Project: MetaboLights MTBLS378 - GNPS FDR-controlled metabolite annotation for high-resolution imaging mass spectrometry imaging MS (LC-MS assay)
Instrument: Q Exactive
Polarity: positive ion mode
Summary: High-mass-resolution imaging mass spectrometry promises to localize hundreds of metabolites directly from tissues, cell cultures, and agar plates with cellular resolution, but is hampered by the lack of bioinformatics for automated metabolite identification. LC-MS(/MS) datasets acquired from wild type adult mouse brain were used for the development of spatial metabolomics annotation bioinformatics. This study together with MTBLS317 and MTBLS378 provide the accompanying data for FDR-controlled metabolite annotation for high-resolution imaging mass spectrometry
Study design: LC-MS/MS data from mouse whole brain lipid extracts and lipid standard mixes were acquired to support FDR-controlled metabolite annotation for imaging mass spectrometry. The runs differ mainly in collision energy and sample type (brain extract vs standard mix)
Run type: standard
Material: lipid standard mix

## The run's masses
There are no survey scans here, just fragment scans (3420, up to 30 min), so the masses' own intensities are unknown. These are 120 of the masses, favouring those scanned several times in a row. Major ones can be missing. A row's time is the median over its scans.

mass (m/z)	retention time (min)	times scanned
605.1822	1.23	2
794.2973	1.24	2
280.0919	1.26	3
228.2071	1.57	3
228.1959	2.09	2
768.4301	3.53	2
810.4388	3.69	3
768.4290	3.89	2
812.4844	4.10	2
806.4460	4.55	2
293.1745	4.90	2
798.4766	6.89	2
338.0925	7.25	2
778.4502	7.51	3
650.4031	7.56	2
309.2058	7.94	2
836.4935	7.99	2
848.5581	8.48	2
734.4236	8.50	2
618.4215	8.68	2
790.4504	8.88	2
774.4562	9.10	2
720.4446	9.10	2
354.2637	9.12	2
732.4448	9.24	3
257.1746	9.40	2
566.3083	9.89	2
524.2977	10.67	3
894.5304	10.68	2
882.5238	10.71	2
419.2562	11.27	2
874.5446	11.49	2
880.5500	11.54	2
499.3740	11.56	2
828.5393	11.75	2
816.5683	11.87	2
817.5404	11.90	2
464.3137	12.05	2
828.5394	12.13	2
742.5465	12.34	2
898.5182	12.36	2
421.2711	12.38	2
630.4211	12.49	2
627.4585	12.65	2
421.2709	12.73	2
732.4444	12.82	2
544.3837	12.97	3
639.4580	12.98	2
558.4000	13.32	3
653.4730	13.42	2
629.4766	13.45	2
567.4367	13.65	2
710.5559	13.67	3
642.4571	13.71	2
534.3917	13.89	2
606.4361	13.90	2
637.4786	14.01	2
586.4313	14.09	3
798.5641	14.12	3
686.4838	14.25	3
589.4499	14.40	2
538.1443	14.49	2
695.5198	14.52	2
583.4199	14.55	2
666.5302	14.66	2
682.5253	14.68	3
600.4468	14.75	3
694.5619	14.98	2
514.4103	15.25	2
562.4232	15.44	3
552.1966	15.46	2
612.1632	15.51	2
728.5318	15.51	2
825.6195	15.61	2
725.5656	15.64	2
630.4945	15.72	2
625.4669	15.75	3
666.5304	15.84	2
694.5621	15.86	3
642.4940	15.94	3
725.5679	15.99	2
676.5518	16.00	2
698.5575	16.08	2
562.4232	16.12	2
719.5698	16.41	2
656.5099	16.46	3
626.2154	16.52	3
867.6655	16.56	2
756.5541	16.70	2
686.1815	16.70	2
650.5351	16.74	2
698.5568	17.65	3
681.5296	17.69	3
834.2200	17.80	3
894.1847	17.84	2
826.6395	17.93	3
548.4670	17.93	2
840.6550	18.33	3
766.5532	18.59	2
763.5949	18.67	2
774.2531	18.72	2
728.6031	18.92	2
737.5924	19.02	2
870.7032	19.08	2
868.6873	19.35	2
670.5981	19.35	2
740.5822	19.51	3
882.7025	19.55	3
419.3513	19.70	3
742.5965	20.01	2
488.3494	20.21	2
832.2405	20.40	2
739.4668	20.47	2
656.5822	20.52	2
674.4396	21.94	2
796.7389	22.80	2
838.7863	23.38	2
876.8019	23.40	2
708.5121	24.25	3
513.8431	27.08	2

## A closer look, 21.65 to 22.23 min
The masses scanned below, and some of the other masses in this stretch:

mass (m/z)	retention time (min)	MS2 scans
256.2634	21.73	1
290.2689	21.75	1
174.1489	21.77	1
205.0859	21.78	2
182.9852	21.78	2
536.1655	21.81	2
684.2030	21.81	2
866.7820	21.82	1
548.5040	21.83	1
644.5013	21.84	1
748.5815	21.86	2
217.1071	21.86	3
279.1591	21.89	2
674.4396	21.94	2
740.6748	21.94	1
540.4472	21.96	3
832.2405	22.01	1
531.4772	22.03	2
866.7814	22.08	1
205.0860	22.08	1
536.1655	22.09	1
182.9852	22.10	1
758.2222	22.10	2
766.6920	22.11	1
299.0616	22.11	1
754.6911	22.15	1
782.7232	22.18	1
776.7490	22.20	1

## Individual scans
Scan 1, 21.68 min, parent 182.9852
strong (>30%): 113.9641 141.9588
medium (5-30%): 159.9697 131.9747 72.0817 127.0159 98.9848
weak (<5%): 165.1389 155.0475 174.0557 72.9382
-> Likely inorganic or metal-containing ion. Confidence 0.80.

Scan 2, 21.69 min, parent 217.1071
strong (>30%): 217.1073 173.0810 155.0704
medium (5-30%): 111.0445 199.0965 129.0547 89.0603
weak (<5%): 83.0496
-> [M+H]+ of C10H16O5; best candidate, uncertain: Lactone G (AA-DEG), O=C1CCCCC(=O)OCCOCCO1. This scan alone may not settle the call. Confidence 0.54.
Structure candidates for C10H16O5 [M+H]+, most likely first:
Lactone G (AA-DEG), O=C1CCCCC(=O)OCCOCCO1: 0.54
other: 0.46
Annotated peaks:
89.0603: C4H9O2+
111.0445: C6H7O2+
129.0547: C6H9O3+ loss of C4H8O2
155.0704: C8H11O3+ loss of C2H6O2
173.0810: C8H13O4+ loss of C2H4O
199.0965: C10H15O4+ loss of H2O
217.1073: C10H17O5+ precursor

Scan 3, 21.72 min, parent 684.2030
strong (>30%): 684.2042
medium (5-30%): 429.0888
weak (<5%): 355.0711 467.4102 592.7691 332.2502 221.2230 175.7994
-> Likely siloxane background ion. This scan alone may not settle the call. Confidence 0.92.

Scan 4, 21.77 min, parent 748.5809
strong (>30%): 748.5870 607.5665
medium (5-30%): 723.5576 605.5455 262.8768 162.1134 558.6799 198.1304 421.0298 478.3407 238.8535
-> Small ions: 162.1134 C7H16NO3+. Formula candidates: C41H84NO6P2+, score 0.28. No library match.

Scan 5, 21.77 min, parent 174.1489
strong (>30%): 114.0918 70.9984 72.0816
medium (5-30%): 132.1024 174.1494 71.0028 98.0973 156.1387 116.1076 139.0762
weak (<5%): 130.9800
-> Likely formula C9H19NO2 ([M+H]+, ion C9H20NO2+). Confidence 0.95.
Structure candidates for C9H19NO2 [M+H]+, most likely first:
CC(=O)CC(C)NC(C)(C)CO (in silico): 0.14
other: 0.86
Annotated peaks:
72.0816: C4H10N+
98.0973: C6H12N+ loss of C3H8O2
114.0918: C6H12NO+ loss of C3H8O
116.1076: C6H14NO+ loss of C3H6O
132.1024: C6H14NO2+ loss of C3H6
156.1387: C9H18NO+ loss of H2O
174.1494: C9H20NO2+ precursor

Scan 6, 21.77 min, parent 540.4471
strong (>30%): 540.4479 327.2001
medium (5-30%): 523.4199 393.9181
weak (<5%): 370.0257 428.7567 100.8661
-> Losses from the precursor: NH3 to 523.4199. Formula candidates: C32H62NO3S+, score 0.33. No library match.

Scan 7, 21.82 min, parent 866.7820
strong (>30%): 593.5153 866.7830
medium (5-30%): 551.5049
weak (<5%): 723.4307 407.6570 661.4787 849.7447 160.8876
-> Tentative composition C53H104NO7+.
Annotated peaks:
551.5049: C35H67O4+
593.5153: C37H69O5+
866.7830: C53H104NO7+ precursor

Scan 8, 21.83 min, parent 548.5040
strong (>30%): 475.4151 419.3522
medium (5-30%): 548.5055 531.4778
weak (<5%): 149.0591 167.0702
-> Likely Irganox 1076, CCCCCCCCCCCCCCCCCCOC(=O)CCc1cc(C(C)(C)C)c(O)c(C(C)(C)C)c1 or a close isomer (C35H62O3, [M+NH4]+). Confidence 0.76.
Annotated peaks:
419.3522: C27H47O3+
475.4151: C31H55O3+ loss of C4H11N
531.4778: C35H63O3+ loss of NH3
548.5055: C35H66NO3+ precursor

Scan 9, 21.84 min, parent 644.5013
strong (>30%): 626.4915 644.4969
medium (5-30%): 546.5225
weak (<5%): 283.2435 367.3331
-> Tentatively the lipid CerP 36:2;O2 (C36H70NO6P, [M+H]+). This scan alone may not settle the call. Confidence 0.65.
Annotated peaks:
626.4915: C36H69NO5P+ loss of H2O
644.4969: C36H71NO6P+ precursor

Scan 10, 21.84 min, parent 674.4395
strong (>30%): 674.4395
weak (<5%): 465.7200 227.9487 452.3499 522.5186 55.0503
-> Tentative composition C35H65NO9P+. This scan alone may not settle the call.

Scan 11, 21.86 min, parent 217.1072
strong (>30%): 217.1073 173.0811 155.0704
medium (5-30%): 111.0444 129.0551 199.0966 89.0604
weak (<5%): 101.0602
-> Tentative composition C10H17O5+. This scan alone may not settle the call. Confidence 0.76.
Structure candidates for C10H16O5 [M+H]+, most likely first:
Lactone G (AA-DEG), O=C1CCCCC(=O)OCCOCCO1: 0.45
other: 0.55
Annotated peaks:
89.0604: C4H9O2+
111.0444: C6H7O2+
129.0551: C6H9O3+ loss of C4H8O2
155.0704: C8H11O3+ loss of C2H6O2
173.0811: C8H13O4+ loss of C2H4O
199.0966: C10H15O4+ loss of H2O
217.1073: C10H17O5+ precursor

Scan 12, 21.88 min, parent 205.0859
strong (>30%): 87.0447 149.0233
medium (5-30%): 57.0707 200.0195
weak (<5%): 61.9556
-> Likely Monobutyl phthalate, CCCCOC(=O)c1ccccc1C(=O)O (C12H14O4, [M+H-H2O]+). Confidence 0.80.
Structure candidates for C12H14O4 [M+H-H2O]+, most likely first:
Monobutyl phthalate, CCCCOC(=O)c1ccccc1C(=O)O: 0.80
other: 0.20
Annotated peaks:
57.0707: C4H9+ (*CCCC)
87.0447: C4H7O2+
149.0233: C8H5O3+ (*C(=O)c1ccccc1C(=O)O)

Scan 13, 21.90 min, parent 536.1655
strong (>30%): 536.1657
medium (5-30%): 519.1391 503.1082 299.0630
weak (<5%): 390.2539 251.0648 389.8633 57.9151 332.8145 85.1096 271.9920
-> Likely siloxane background ion. This scan alone may not settle the call. Confidence 0.77.

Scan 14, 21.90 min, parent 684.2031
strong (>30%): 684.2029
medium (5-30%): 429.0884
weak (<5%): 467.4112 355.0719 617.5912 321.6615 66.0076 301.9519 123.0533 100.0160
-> Likely siloxane background ion. This scan alone may not settle the call. Confidence 0.93.

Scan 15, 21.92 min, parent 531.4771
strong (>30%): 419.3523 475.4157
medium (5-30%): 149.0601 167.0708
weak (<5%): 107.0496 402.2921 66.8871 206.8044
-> Likely Irganox 1076, CCCCCCCCCCCCCCCCCCOC(=O)CCc1cc(C(C)(C)C)c(O)c(C(C)(C)C)c1 or a close isomer (C35H62O3, [M+H]+). Confidence 0.89. Likely class: Fatty Acyls.
Structure candidates for C35H62O3 [M+H]+, most likely first:
Irganox 1076, CCCCCCCCCCCCCCCCCCOC(=O)CCc1cc(C(C)(C)C)c(O)c(C(C)(C)C)c1: 0.47
other: 0.53
Annotated peaks:
149.0601: C9H9O2+
167.0708: C9H11O3+
419.3523: C27H47O3+
475.4157: C31H55O3+ loss of C4H8

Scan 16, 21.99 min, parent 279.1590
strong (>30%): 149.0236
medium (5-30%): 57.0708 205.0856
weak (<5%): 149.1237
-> Likely formula C16H22O4 ([M+H]+, ion C16H23O4+). Confidence 1.00.
Annotated peaks:
57.0708: C4H9+
149.0236: C8H5O3+
205.0856: C12H13O3+ loss of C4H10O

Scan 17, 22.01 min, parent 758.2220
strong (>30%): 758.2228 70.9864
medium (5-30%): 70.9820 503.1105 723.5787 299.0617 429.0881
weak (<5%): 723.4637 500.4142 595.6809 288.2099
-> Likely siloxane background ion. This scan alone may not settle the call. Confidence 0.90.

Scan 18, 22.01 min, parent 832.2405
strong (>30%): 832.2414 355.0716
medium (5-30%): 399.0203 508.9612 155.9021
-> Likely siloxane background ion. This scan alone may not settle the call. Confidence 0.92.

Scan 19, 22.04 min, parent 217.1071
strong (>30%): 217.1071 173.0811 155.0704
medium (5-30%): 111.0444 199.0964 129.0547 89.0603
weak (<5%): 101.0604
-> Tentative composition C10H17O5+. This scan alone may not settle the call. Confidence 0.63.
Structure candidates for C10H16O5 [M+H]+, most likely first:
Lactone G (AA-DEG), O=C1CCCCC(=O)OCCOCCO1: 0.34
other: 0.66
Annotated peaks:
89.0603: C4H9O2+
111.0444: C6H7O2+
129.0547: C6H9O3+ loss of C4H8O2
155.0704: C8H11O3+ loss of C2H6O2
173.0811: C8H13O4+ loss of C2H4O
199.0964: C10H15O4+ loss of H2O
217.1071: C10H17O5+ precursor

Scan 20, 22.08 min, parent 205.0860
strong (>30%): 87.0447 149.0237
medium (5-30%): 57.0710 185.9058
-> Likely Monobutyl phthalate, CCCCOC(=O)c1ccccc1C(=O)O (C12H14O4, [M+H-H2O]+). Confidence 0.80.
Structure candidates for C12H14O4 [M+H-H2O]+, most likely first:
Monobutyl phthalate, CCCCOC(=O)c1ccccc1C(=O)O: 0.80
other: 0.20
Annotated peaks:
87.0447: C4H7O2+
149.0237: C8H5O3+ (*C(=O)c1ccccc1C(=O)O)

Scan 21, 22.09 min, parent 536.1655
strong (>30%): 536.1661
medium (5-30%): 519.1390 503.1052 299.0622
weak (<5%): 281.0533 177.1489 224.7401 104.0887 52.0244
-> Likely siloxane background ion. This scan alone may not settle the call. Confidence 0.91.

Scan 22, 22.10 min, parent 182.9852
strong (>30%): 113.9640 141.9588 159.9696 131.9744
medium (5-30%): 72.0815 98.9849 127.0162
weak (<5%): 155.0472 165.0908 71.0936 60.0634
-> Likely inorganic or metal-containing ion. Confidence 0.80.

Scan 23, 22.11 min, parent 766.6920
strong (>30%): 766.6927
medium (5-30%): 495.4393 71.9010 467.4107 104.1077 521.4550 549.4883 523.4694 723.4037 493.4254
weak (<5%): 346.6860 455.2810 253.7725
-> Tentative composition C47H92NO6+. This scan alone may not settle the call. Confidence 0.78.
Annotated peaks:
467.4107: C29H55O4+
493.4254: C31H57O4+
495.4393: C31H59O4+
521.4550: C33H61O4+
549.4883: C35H65O4+
766.6927: C47H92NO6+ precursor

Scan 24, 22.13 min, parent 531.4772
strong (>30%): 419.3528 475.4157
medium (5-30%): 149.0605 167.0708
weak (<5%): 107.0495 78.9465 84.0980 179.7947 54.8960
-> Likely Irganox 1076, CCCCCCCCCCCCCCCCCCOC(=O)CCc1cc(C(C)(C)C)c(O)c(C(C)(C)C)c1 or a close isomer (C35H62O3, [M+H]+). Confidence 0.89.
Structure candidates for C35H62O3 [M+H]+, most likely first:
Irganox 1076, CCCCCCCCCCCCCCCCCCOC(=O)CCc1cc(C(C)(C)C)c(O)c(C(C)(C)C)c1: 0.47
other: 0.53
Annotated peaks:
149.0605: C9H9O2+
167.0708: C9H11O3+
419.3528: C27H47O3+
475.4157: C31H55O3+ loss of C4H8

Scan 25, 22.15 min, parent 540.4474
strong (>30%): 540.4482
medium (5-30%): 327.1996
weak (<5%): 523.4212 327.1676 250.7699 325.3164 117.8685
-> Formula candidates: C32H62NO3S+, score 0.09. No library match.

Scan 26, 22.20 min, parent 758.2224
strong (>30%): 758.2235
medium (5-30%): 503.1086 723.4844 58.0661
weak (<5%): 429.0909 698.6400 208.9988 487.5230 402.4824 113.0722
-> Likely siloxane background ion. This scan alone may not settle the call. Confidence 0.92.

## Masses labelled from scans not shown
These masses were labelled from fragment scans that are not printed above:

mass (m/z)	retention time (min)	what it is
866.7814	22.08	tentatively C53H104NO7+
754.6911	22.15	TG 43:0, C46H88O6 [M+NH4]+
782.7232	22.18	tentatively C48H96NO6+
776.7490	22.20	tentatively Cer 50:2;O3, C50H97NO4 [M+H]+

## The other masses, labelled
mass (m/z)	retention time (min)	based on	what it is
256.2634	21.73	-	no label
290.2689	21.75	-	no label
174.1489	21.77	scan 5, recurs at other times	probably C9H19NO2 [M+H]+ (perhaps background, or a peak's tail)
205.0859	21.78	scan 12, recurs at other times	likely Monobutyl phthalate, C12H14O4 [M+H-H2O]+, usually a lab contaminant (perhaps background, or a peak's tail)
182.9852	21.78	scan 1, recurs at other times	probably an inorganic or metal-containing ion (perhaps background, or a peak's tail)
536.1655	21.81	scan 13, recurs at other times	probably a siloxane background ion (perhaps background, or a peak's tail)
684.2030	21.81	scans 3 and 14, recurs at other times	probably a siloxane background ion (perhaps background, or a peak's tail)
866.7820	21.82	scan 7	tentatively C53H104NO7+
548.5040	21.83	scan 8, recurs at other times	likely Irganox 1076 or an isomer, C35H62O3 [M+NH4]+, usually a lab contaminant (perhaps background, or a peak's tail)
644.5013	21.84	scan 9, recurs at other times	tentatively CerP 36:2;O2, C36H70NO6P [M+H]+ (perhaps background, or a peak's tail)
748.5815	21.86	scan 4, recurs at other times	no label (perhaps background, or a peak's tail)
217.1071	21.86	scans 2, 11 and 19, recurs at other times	tentatively Lactone G (AA-DEG), C10H16O5 [M+H]+, usually a lab contaminant (perhaps background, or a peak's tail)
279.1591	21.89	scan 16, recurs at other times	probably C16H22O4 [M+H]+ (perhaps background, or a peak's tail)
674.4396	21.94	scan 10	tentatively C35H65NO9P+
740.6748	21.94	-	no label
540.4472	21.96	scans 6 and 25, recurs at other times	no label (perhaps background, or a peak's tail)
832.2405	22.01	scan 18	probably a siloxane background ion
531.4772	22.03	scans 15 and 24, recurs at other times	likely Irganox 1076 or an isomer, C35H62O3 [M+H]+, usually a lab contaminant (perhaps background, or a peak's tail)
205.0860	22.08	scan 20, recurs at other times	likely Monobutyl phthalate, C12H14O4 [M+H-H2O]+, usually a lab contaminant (perhaps background, or a peak's tail)
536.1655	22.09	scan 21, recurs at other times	probably a siloxane background ion (perhaps background, or a peak's tail)
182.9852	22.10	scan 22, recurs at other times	probably an inorganic or metal-containing ion (perhaps background, or a peak's tail)
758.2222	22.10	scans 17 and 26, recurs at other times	probably a siloxane background ion (perhaps background, or a peak's tail)
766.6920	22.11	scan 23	tentatively C47H92NO6+
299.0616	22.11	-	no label